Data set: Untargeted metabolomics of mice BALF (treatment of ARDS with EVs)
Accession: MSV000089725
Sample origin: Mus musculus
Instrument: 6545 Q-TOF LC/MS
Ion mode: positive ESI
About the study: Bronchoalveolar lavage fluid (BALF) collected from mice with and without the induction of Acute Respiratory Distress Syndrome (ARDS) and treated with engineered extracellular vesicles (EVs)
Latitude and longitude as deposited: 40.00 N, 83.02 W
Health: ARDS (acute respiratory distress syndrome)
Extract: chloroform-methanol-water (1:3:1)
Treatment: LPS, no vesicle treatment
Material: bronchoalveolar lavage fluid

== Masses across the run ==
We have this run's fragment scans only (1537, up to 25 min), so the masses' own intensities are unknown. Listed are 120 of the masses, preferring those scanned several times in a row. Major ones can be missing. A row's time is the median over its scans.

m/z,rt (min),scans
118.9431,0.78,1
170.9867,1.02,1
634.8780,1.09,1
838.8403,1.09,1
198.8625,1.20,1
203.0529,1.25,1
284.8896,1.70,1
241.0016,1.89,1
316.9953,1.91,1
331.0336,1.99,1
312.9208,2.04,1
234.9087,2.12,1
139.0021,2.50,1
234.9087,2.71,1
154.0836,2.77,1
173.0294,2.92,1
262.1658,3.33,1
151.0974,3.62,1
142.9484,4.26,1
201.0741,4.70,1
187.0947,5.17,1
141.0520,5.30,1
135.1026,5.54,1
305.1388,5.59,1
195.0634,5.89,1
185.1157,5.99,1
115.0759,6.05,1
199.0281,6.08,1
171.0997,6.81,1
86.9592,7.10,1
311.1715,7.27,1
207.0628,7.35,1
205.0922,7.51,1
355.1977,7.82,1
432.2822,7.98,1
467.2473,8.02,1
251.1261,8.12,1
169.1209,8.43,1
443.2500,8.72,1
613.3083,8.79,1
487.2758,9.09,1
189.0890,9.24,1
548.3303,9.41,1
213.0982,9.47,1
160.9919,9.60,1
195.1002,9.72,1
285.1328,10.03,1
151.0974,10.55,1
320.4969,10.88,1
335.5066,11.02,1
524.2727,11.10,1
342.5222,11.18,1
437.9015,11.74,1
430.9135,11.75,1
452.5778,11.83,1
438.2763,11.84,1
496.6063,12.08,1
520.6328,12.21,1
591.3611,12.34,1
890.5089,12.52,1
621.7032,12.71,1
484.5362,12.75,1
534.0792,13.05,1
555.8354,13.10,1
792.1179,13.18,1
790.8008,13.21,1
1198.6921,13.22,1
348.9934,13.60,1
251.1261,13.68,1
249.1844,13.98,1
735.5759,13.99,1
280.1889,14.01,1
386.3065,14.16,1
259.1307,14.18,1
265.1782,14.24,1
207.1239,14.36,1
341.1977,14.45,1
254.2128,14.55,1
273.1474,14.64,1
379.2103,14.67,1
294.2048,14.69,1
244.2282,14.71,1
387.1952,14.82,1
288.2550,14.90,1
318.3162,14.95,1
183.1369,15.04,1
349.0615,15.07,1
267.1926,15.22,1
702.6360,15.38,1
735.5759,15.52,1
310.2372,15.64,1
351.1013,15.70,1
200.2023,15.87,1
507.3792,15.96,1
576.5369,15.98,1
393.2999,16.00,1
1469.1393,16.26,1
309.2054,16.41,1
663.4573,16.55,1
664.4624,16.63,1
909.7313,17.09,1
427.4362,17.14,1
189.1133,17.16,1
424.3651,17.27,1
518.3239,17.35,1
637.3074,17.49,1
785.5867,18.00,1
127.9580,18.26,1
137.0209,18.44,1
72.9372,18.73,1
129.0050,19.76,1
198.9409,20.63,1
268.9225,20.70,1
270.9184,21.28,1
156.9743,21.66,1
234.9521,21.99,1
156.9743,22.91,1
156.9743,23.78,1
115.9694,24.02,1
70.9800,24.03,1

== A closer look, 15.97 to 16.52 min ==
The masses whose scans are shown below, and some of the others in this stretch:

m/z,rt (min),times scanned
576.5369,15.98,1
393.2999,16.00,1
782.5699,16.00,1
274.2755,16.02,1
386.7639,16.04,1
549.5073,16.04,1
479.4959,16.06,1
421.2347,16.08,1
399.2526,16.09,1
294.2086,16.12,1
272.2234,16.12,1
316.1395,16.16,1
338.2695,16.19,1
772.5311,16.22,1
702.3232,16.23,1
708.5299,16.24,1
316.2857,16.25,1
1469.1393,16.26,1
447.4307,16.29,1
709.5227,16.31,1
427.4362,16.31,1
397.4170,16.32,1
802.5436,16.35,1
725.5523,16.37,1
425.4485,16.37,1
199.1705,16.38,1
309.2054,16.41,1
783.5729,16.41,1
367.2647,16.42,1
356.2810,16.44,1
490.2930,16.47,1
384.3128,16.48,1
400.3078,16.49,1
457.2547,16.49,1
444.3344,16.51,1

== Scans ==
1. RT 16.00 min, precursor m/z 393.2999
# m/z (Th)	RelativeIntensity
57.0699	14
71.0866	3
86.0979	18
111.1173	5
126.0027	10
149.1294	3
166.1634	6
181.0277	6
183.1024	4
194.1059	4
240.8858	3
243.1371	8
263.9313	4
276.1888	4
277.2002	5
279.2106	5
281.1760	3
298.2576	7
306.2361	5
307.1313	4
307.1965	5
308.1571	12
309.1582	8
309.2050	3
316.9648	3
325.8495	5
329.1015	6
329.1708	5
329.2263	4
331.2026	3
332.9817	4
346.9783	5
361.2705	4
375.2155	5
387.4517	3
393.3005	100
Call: No annotation.

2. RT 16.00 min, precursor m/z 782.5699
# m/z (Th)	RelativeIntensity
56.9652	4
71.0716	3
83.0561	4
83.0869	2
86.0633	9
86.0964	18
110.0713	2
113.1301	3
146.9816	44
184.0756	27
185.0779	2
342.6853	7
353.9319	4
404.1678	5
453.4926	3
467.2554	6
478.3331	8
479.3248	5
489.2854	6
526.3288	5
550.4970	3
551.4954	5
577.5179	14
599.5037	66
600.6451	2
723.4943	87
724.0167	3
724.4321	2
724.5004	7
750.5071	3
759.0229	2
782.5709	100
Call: Lipid PC 34:1 (C42H82NO8P, [M+Na]+); chains and positions are not fixed. (p = 0.91).
Fragment ions: 86.0964 = C5H12N+; 146.9816 = C2H5NaO4P+; 184.0756 = C12H10NO+; 467.2554 = C23H41NaO6P+; 478.3331 = C24H49NO6P+; 479.3248 = C26H49NaO4P+; 526.3288 = C26H50NNaO6P+; 723.4943 = C39H73NaO8P+; 782.5709 = C42H82NNaO8P+ precursor

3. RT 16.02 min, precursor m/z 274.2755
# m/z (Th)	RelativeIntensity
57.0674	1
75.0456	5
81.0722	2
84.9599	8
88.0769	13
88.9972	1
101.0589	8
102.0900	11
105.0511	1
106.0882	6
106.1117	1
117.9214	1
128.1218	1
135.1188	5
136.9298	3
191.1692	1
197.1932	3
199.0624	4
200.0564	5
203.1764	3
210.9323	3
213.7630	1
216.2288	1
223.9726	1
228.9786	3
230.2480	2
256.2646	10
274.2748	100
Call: [M+H]+ of C16H35NO2; a weak lead is Lauryldiethanolamine, CCCCCCCCCCCCN(CCO)CCO or something close to it.

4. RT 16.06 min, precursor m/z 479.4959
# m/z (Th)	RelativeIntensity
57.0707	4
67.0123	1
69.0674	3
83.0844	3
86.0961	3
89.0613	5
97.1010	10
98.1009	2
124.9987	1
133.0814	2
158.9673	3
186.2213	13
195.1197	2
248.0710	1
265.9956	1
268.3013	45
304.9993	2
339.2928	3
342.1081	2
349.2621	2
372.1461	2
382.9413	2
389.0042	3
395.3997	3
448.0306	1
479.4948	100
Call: Ranked ion formulas (unconfirmed): C31H63N2O+, score 0.37.

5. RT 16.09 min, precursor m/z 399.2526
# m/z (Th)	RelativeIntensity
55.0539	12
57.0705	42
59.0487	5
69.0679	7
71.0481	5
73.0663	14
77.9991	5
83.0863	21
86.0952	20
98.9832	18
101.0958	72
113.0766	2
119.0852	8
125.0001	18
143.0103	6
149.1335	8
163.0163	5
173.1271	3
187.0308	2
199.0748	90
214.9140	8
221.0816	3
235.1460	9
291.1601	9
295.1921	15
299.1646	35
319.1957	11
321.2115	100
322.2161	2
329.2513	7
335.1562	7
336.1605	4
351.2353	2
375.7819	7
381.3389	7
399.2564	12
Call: Unknown.

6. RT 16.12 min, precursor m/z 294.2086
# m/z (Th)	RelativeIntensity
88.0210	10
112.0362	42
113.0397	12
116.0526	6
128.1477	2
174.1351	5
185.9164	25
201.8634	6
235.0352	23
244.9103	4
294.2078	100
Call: Ion formula probably C17H28NO3+. A better scan would help confirm this.

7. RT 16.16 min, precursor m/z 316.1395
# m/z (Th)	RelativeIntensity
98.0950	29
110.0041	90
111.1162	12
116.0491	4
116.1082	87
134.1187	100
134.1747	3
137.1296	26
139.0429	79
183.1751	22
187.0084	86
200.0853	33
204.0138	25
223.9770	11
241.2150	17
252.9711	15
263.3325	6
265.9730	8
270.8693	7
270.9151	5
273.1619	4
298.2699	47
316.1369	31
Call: Unknown.

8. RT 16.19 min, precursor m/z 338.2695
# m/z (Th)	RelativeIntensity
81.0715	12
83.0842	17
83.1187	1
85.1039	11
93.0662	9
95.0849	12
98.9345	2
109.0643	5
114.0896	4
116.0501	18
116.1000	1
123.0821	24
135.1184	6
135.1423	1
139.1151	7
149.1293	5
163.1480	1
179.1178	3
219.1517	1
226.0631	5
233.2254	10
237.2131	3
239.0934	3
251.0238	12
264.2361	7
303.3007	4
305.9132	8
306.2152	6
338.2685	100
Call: Ion formula probably C18H37NNaO3+. This ion alone may not settle the call.

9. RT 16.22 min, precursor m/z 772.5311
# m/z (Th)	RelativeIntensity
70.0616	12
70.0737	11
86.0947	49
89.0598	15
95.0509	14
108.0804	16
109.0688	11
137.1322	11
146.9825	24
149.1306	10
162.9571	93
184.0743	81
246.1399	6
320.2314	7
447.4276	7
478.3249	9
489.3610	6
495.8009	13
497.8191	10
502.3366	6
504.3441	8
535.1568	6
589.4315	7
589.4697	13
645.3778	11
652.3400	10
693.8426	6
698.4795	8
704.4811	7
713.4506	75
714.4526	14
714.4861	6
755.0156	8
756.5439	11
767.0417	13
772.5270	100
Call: Ion formula probably C45H75NO7P+.

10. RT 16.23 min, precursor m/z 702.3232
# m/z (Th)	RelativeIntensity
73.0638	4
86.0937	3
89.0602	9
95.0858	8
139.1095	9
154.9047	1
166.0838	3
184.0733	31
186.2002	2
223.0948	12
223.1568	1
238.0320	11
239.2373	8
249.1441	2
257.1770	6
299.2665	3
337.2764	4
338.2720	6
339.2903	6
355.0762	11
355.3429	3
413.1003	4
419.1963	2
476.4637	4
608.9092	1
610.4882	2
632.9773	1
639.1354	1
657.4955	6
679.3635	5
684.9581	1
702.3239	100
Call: Unassigned.

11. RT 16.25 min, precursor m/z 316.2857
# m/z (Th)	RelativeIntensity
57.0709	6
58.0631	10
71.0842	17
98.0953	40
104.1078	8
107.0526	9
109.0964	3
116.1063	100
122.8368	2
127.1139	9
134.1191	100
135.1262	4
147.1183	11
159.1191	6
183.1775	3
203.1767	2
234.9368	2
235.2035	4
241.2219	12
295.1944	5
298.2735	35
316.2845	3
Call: Ion formula probably C18H38NO3+. This ion alone may not settle the call.

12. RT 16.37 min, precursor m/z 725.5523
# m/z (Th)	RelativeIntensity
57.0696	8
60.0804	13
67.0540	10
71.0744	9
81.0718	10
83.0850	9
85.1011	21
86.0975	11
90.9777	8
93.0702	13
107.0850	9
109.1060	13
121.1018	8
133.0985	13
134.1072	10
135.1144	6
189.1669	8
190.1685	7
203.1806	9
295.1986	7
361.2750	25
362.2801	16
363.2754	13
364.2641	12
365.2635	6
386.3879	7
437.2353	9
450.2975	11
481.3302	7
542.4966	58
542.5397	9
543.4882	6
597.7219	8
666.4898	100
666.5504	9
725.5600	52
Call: Unassigned.

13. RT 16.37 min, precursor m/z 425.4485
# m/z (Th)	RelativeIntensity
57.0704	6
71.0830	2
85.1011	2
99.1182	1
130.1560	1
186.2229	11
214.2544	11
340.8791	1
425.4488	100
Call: Likely 1-dodecyl-3-tetradecylurea, CCCCCCCCCCCCCCNC(=O)NCCCCCCCCCCCC or a close isomer (C27H56N2O, [M+H]+). (p = 0.74).
Fragment ions: 57.0704 = C4H9+; 85.1011 = C6H13+; 99.1182 = C7H15+; 186.2229 = C12H28N+; 214.2544 = C14H32N+; 425.4488 = C27H57N2O+ precursor

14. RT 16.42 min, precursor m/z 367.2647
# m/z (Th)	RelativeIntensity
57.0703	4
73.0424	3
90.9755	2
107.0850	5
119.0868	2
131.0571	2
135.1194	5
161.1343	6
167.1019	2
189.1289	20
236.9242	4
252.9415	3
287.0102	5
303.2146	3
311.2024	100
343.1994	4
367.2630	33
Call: Ion formula probably C25H35O2+. A better scan would help confirm this. (p = 0.70).
Fragment ions: 57.0703 = C4H9+; 107.0850 = C8H11+; 189.1289 = C13H17O+; 311.2024 = C21H27O2+; 367.2630 = C25H35O2+ precursor

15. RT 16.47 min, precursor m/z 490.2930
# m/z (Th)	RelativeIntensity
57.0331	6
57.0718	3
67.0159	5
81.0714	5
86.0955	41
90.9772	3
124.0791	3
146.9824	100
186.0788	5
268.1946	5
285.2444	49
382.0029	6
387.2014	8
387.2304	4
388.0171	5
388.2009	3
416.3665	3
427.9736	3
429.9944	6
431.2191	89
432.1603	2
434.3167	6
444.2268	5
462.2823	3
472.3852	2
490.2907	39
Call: Tentatively the lipid LPC 14:0 (C22H46NO7P, [M+Na]+). (p = 0.64).
Fragment ions: 57.0331 = C3H5O+; 67.0159 = C2H4NaO+; 86.0955 = C5H12N+; 146.9824 = C2H5NaO4P+; 285.2444 = C17H33O3+; 431.2191 = C19H37NaO7P+; 490.2907 = C22H46NNaO7P+ precursor

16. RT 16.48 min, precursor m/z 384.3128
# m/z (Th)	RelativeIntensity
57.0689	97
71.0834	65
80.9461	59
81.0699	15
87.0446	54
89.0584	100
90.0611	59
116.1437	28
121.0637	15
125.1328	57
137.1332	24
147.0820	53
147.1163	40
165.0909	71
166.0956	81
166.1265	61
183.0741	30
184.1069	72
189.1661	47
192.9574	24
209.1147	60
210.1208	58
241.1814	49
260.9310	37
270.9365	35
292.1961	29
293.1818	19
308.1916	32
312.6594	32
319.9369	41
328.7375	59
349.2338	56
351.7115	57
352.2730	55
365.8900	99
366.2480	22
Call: Ion formula probably C22H42NO4+. Much of the strong signal is not assigned to this ion.

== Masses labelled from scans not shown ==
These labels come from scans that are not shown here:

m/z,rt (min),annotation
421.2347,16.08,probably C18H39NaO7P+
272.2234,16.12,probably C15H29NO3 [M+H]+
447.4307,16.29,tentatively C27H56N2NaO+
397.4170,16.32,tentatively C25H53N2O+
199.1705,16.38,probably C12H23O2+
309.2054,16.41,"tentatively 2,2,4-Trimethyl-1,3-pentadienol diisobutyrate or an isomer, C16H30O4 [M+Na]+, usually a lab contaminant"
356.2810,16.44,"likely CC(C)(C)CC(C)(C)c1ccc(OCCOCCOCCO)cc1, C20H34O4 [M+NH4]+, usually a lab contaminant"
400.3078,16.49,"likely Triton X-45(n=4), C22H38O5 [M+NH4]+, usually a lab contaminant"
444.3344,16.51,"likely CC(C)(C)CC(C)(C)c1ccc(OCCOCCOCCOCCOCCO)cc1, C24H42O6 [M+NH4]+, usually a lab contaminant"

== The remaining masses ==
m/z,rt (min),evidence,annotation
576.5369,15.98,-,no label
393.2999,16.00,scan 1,no label
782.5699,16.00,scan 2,"PC 34:1, C42H82NO8P [M+Na]+"
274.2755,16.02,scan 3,"tentatively Lauryldiethanolamine or an isomer, C16H35NO2 [M+H]+, usually a lab contaminant"
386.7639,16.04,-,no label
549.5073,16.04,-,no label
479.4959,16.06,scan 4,no label
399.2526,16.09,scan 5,no label
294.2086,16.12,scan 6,tentatively C17H28NO3+
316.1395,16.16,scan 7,no label
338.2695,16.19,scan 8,tentatively C18H37NNaO3+
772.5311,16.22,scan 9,tentatively C45H75NO7P+
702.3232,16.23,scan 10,no label
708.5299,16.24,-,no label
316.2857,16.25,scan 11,tentatively C18H38NO3+
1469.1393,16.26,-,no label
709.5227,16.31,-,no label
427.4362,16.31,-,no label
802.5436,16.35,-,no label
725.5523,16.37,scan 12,no label
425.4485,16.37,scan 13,"likely 1-dodecyl-3-tetradecylurea or an isomer, C27H56N2O [M+H]+, usually a lab contaminant"
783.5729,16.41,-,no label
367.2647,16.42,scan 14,tentatively C25H35O2+
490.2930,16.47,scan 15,"tentatively LPC 14:0, C22H46NO7P [M+Na]+"
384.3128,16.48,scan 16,tentatively C22H42NO4+ (the spectrum may be mixed)
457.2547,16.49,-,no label